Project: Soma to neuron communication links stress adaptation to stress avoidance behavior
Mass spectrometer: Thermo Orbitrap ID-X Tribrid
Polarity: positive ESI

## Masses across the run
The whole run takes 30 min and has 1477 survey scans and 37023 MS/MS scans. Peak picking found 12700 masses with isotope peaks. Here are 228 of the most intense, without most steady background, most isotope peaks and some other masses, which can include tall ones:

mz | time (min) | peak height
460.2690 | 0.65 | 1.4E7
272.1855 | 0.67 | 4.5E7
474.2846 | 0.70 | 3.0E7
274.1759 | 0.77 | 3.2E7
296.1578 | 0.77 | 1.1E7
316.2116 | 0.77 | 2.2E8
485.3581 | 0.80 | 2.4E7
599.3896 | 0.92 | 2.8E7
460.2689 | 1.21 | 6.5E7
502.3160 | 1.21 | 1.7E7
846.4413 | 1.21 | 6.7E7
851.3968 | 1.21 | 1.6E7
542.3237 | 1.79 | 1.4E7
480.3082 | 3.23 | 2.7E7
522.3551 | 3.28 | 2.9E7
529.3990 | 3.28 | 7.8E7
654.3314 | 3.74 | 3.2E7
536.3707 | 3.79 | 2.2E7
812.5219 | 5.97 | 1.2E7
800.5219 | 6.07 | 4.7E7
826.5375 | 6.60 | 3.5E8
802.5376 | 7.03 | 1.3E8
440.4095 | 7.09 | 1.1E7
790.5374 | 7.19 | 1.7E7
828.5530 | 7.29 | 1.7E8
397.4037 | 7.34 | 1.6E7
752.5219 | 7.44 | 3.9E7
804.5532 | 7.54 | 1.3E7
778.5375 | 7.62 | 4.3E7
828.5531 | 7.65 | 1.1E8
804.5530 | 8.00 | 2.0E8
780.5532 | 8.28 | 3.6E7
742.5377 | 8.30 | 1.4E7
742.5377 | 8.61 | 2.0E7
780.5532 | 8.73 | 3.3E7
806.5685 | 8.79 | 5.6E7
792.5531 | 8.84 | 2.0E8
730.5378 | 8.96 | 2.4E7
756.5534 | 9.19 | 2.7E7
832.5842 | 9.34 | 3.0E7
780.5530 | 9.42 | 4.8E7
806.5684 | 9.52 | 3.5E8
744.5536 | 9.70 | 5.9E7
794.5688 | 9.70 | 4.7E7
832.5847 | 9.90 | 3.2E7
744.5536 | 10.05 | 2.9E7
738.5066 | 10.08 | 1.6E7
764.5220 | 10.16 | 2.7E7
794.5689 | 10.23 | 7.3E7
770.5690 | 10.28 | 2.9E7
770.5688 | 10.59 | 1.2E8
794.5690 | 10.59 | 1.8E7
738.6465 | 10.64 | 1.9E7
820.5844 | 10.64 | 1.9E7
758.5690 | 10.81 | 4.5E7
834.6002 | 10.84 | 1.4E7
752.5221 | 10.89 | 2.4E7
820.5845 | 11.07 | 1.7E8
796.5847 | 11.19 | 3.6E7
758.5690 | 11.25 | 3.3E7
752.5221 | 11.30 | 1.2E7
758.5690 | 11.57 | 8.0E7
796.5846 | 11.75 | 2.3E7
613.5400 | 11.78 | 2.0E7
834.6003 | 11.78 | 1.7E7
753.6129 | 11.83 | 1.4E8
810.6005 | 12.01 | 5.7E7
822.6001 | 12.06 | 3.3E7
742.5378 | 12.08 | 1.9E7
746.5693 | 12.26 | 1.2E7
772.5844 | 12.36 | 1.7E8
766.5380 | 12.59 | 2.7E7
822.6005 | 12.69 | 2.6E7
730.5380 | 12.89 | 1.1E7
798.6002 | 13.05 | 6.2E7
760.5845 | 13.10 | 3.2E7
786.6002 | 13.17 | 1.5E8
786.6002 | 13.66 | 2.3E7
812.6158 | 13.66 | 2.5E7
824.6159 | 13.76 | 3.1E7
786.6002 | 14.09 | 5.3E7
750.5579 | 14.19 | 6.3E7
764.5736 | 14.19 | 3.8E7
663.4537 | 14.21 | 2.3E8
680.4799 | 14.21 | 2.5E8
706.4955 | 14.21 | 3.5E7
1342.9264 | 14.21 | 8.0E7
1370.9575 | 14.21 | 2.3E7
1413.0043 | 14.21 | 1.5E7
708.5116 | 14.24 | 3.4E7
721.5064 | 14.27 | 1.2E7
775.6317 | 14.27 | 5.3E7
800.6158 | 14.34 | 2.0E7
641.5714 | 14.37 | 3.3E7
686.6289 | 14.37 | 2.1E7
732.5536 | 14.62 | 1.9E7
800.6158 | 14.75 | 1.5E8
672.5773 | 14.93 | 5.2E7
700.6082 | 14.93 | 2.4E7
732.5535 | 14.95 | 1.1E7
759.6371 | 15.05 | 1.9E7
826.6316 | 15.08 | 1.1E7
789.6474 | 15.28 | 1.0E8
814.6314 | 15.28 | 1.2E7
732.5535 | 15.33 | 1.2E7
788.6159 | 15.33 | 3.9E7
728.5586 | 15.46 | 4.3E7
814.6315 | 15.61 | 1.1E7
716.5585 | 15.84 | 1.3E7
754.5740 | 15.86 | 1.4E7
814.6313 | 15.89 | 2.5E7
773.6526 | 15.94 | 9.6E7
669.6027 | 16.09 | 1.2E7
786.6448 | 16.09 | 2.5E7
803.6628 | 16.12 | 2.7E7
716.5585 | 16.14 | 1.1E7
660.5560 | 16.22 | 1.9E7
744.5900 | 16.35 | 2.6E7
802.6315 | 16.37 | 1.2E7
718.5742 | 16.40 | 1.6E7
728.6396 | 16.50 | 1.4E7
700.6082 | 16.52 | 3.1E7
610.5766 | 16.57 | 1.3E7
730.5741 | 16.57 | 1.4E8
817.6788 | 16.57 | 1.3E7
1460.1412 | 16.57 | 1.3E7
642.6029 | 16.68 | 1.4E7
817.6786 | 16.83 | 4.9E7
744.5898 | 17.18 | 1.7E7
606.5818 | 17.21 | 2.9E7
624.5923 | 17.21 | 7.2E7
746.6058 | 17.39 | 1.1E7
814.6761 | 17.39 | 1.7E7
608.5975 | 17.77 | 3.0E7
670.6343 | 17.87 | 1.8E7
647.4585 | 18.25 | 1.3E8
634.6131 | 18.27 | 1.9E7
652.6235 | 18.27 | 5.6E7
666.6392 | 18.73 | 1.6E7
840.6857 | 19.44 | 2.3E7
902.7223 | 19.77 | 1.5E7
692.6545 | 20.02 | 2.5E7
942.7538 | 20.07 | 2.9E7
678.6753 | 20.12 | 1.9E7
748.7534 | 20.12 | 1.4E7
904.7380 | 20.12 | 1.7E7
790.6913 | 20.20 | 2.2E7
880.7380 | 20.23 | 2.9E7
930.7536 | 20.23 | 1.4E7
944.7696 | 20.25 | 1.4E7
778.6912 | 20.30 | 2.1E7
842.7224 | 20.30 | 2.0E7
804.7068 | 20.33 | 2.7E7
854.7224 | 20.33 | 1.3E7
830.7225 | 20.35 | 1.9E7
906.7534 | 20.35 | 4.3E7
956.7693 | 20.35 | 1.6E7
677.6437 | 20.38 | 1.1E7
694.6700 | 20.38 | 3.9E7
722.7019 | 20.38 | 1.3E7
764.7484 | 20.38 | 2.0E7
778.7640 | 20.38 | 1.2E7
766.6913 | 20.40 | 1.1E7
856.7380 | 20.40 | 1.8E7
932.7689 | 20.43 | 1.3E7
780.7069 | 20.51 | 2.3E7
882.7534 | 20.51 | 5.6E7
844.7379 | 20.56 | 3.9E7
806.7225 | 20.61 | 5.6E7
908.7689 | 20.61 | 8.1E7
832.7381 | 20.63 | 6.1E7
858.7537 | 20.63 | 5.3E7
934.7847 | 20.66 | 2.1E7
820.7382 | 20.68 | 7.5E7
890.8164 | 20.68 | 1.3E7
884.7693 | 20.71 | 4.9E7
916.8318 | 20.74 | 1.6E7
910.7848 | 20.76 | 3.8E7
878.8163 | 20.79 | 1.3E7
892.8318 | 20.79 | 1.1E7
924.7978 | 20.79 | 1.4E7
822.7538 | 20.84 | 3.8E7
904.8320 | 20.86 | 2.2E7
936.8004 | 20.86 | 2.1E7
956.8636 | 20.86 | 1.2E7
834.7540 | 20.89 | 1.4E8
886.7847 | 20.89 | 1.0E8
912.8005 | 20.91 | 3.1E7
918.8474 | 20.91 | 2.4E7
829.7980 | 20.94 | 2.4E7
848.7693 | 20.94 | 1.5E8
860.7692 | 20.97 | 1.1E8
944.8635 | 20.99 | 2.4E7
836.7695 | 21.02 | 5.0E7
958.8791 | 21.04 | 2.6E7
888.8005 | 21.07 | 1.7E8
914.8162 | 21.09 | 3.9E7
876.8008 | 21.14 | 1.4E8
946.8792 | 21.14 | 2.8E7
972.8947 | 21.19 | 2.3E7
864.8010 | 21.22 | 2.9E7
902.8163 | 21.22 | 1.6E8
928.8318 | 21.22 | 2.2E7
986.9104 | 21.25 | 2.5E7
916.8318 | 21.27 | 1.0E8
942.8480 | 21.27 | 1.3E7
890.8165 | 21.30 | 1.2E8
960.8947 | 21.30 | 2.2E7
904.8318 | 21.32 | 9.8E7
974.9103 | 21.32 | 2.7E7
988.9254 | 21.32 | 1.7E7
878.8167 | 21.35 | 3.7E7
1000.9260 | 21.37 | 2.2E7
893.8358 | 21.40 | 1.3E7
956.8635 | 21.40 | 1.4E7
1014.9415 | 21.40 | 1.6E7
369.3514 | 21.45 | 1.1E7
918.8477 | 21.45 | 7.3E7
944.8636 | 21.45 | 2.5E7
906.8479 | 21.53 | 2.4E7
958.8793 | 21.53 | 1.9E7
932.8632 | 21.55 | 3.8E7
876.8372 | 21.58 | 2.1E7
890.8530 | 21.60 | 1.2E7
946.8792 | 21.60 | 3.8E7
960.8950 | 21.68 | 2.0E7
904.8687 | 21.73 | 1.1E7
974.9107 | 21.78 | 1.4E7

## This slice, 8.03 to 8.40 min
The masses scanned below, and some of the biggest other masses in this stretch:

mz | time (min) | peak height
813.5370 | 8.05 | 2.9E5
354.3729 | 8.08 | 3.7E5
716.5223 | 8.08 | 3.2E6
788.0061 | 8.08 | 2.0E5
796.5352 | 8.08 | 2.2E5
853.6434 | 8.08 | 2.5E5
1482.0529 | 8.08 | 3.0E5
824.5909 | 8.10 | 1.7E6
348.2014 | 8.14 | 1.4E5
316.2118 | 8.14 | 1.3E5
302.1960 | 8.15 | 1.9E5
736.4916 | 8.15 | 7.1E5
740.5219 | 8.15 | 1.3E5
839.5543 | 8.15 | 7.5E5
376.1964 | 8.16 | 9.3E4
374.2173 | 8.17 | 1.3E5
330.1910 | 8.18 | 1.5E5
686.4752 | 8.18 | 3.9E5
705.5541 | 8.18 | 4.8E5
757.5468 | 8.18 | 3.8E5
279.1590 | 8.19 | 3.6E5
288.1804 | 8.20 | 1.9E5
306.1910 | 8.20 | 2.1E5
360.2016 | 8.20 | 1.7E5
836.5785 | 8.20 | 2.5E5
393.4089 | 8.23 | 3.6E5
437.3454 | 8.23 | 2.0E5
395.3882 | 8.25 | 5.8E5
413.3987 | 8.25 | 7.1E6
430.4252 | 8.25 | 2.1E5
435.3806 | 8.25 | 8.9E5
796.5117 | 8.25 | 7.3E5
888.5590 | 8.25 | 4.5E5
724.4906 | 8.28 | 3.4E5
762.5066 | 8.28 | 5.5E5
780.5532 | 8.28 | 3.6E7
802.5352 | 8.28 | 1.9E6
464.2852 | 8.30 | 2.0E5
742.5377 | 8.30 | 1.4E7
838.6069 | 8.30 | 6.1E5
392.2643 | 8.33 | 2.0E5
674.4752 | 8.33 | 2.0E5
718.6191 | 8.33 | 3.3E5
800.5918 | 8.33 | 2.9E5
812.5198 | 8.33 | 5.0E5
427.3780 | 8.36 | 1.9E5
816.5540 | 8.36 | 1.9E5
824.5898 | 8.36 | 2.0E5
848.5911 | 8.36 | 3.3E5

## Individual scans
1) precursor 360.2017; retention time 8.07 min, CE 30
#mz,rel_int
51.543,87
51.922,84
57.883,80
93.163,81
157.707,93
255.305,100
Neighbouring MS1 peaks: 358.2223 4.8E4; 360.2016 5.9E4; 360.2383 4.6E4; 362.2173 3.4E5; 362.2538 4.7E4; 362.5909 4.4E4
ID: Ion formula probably C17H30NO7+. This ion alone may not settle the call. Much of the strong signal is not assigned to this ion.

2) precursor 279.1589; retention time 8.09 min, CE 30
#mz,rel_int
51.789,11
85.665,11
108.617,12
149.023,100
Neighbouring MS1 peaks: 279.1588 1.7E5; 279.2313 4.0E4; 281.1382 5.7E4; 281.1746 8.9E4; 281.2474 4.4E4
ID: Composition C16H23O4+; not identified further. Class: Benzene and substituted derivatives. This scan alone may not settle the call.
Candidates for C16H22O4 [M+H]+, with the chance of each:
0.29 Dibutyl phthalate, CCCCOC(=O)c1ccccc1C(=O)OCCCC
0.07 Diisobutyl phthalate, CC(C)COC(=O)c1ccccc1C(=O)OCC(C)C
0.05 Octyl hydrogen phthalate, CCCCCCCCOC(=O)c1ccccc1C(=O)O
0.59 other
Fragment ions:
149.023 C8H5O3+

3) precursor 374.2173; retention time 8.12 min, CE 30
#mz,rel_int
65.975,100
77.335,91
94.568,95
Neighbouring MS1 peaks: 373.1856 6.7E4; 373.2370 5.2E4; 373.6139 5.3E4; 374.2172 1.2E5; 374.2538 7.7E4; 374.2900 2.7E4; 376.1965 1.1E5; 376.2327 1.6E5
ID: Ion formula probably C18H32NO7+. This scan alone may not settle the call. Much of the strong signal is not assigned to this ion. The spectrum may be mixed.

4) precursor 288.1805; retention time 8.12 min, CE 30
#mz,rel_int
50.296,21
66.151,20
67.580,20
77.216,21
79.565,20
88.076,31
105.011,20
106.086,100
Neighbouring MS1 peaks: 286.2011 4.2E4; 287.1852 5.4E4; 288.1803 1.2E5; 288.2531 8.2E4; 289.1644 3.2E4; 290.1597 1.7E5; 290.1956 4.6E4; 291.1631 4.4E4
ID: Ion formula probably C14H26NO5+.
Fragment ions:
88.076 C4H10NO+
106.086 C4H12NO2+

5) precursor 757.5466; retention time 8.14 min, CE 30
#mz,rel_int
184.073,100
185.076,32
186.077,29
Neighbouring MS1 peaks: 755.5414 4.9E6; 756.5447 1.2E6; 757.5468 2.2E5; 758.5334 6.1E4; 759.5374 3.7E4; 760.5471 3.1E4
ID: Ion formula probably C41H78N2O8P+. This ion alone may not settle the call.
Fragment ions:
184.073 C5H15NO4P+

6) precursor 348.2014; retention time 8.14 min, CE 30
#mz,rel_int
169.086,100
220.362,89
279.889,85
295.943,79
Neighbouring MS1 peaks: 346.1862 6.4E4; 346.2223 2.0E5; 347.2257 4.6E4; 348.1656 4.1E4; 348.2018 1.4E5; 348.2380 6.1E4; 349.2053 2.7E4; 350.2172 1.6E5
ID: Ion formula probably C16H30NO7+. This ion alone may not settle the call. Much of the strong signal is not assigned to this ion.

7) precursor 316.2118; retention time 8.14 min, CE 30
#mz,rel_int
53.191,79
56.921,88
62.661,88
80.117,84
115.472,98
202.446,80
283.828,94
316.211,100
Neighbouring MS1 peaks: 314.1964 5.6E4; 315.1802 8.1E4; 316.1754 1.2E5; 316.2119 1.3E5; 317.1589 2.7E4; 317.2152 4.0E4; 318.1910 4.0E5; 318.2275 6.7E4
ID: Composition C16H30NO5+; not identified further. This scan alone may not settle the call. Much of the strong signal is not assigned to this ion.

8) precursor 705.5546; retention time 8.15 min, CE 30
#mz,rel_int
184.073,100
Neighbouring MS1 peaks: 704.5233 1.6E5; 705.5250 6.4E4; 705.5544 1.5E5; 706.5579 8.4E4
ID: C38H78N2O7P+; most likely C38H77N2O7P as [M+H]+. No structure assigned.
Fragment ions:
184.073 C5H15NO4P+

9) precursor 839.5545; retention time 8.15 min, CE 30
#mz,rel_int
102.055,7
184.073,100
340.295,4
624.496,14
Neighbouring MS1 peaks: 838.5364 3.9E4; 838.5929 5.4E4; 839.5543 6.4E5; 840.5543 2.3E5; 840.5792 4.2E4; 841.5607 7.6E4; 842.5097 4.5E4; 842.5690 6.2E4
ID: Ion formula probably C45H80N2O10P+. This ion alone may not settle the call.
Fragment ions:
102.055 C4H8NO2+
184.073 C5H15NO4P+

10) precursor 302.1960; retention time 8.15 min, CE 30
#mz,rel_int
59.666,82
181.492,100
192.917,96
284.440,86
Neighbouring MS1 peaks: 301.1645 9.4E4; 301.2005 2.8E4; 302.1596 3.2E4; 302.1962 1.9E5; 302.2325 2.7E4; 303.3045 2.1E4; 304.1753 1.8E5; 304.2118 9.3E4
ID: Ion formula probably C15H28NO5+. This scan alone may not settle the call. Much of the strong signal is not assigned to this ion.

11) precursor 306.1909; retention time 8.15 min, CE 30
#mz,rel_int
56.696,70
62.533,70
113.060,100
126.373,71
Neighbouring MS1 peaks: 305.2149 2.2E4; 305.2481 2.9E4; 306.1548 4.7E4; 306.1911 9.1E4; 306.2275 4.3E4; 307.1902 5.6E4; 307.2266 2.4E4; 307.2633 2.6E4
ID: Ion formula probably C14H28NO6+. This scan alone may not settle the call. Much of the strong signal is not assigned to this ion.

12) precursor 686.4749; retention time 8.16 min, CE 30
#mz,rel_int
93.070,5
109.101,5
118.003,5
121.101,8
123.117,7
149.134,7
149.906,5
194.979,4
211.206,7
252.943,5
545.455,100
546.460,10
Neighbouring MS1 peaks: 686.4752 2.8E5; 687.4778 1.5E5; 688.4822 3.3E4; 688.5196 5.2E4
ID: Lipid: PE 32:3 (C37H68NO8P, [M+H]+). Only the total of carbons and double bonds is known.
Fragment ions:
93.070 C7H9+
109.101 C8H13+
121.101 C9H13+
123.117 C9H15+
211.206 C14H27O+
545.455 C35H61O4+

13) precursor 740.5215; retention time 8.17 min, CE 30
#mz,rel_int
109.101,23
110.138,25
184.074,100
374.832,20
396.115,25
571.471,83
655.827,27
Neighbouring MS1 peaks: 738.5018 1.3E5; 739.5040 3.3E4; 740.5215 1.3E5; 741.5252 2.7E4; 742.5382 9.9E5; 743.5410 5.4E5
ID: Ion formula probably C41H75NO8P+.
Fragment ions:
109.101 C8H13+
184.074 C5H15NO4P+
571.471 C37H63O4+

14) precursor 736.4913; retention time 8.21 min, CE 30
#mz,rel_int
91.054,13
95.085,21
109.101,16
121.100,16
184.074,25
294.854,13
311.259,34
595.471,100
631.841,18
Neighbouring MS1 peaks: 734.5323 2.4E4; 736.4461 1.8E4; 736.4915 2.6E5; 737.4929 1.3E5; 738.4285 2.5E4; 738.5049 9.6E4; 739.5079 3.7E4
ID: Composition C41H71NO8P+; not identified further. Class: Glycerophospholipids.
Fragment ions:
91.054 C7H7+
95.085 C7H11+
109.101 C8H13+
121.100 C9H13+
184.074 C5H15NO4P+
595.471 C39H63O4+

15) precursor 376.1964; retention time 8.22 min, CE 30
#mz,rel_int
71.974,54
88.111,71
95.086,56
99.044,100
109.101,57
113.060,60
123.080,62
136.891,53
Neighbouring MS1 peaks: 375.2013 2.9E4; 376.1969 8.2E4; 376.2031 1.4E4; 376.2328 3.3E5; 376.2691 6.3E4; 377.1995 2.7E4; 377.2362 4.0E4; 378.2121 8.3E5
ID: Ion formula probably C17H30NO8+. This scan alone may not settle the call. The spectrum may be mixed.
Fragment ions:
95.086 C7H11+
99.044 C5H7O2+
109.101 C8H13+
113.060 C6H9O2+
123.080 C8H11O+

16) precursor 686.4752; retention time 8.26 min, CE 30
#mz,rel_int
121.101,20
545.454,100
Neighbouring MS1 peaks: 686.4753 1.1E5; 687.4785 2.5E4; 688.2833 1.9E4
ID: Composition C37H69NO8P+; not identified further.
Fragment ions:
121.101 C9H13+
545.454 C35H61O4+

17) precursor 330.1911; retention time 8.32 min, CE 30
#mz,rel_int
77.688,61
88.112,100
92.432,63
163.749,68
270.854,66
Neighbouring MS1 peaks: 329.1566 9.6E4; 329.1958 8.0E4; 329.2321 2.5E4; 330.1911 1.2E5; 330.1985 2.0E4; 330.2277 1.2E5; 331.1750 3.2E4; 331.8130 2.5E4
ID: Ion formula probably C16H28NO6+. This scan alone may not settle the call. Much of the strong signal is not assigned to this ion. The spectrum may be mixed.

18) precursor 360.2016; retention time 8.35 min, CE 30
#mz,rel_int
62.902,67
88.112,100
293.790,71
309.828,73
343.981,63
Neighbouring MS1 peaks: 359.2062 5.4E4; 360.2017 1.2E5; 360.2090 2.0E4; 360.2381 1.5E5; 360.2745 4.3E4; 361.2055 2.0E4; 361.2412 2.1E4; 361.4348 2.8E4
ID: Ion formula probably C17H30NO7+. This scan alone may not settle the call. Much of the strong signal is not assigned to this ion. The spectrum may be mixed.

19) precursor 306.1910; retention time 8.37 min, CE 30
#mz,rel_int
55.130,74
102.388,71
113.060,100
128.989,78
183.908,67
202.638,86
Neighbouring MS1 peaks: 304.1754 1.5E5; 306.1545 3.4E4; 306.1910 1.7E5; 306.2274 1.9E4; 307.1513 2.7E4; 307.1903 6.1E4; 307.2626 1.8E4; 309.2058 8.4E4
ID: Ion formula probably C14H28NO6+. This scan alone may not settle the call. Much of the strong signal is not assigned to this ion.

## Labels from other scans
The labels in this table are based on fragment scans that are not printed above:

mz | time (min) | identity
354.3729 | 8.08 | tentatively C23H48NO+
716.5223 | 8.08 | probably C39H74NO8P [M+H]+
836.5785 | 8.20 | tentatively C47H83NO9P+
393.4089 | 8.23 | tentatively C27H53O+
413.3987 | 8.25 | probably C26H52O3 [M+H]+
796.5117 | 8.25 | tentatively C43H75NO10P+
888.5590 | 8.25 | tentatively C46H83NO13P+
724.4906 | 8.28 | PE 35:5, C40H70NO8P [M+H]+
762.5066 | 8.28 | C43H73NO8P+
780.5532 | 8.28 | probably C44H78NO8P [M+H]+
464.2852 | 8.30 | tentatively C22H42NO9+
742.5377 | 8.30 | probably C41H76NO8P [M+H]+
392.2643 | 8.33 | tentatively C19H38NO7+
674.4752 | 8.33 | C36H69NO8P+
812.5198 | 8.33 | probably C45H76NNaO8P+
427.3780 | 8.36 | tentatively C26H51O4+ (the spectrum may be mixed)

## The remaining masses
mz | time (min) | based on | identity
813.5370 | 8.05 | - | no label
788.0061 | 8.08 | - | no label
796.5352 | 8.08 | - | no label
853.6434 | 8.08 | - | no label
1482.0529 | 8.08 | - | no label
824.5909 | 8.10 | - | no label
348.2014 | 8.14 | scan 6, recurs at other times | tentatively C16H30NO7+ (the spectrum may be mixed) (perhaps background, or a peak's tail)
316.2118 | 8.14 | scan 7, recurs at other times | probably C16H30NO5+ (the spectrum may be mixed) (perhaps background, or a peak's tail)
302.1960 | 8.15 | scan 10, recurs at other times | tentatively C15H28NO5+ (the spectrum may be mixed) (perhaps background, or a peak's tail)
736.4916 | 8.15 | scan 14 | C41H71NO8P+
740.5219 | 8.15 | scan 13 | tentatively C41H75NO8P+
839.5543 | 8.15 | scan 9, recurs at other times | tentatively C45H80N2O10P+ (perhaps background, or a peak's tail)
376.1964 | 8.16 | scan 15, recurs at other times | tentatively C17H30NO8+ (the spectrum may be mixed) (perhaps background, or a peak's tail)
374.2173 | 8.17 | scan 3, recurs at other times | tentatively C18H32NO7+ (the spectrum may be mixed) (perhaps background, or a peak's tail)
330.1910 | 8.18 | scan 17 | tentatively C16H28NO6+ (the spectrum may be mixed)
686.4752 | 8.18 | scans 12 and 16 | PE 32:3, C37H68NO8P [M+H]+
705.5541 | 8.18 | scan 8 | probably C38H77N2O7P [M+H]+
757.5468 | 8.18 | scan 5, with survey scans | probably an isotope peak of 754.5375, and not the ion that its scan alone suggests
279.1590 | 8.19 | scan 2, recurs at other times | probably C16H23O4+ (perhaps background, or a peak's tail)
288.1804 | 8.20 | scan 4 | tentatively C14H26NO5+
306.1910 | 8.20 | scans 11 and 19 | tentatively C14H28NO6+ (the spectrum may be mixed)
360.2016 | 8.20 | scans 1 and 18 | tentatively C17H30NO7+ (the spectrum may be mixed)
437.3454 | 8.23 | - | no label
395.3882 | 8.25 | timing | probably [M+H-H2O]+ of the molecule that gives 413.3987 (C26H52O3)
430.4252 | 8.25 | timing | probably [M+NH4]+ of the molecule that gives 413.3987 (C26H52O3)
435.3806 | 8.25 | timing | probably [M+Na]+ of the molecule that gives 413.3987 (C26H52O3)
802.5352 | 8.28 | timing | probably [M+Na]+ of the molecule that gives 780.5532 (C44H78NO8P)
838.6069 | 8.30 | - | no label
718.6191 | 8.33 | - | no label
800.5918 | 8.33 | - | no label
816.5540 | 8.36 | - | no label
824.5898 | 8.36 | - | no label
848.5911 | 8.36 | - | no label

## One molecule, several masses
- At 8.25 min, 4 masses probably come from one molecule, C26H52O3: 413.3987 [M+H]+, 435.3806 [M+Na]+, 430.4252 [M+NH4]+ and 395.3882 [M+H-H2O]+.
- At 8.28 min, 2 masses probably come from one molecule, C44H78NO8P: 780.5532 [M+H]+ and 802.5352 [M+Na]+.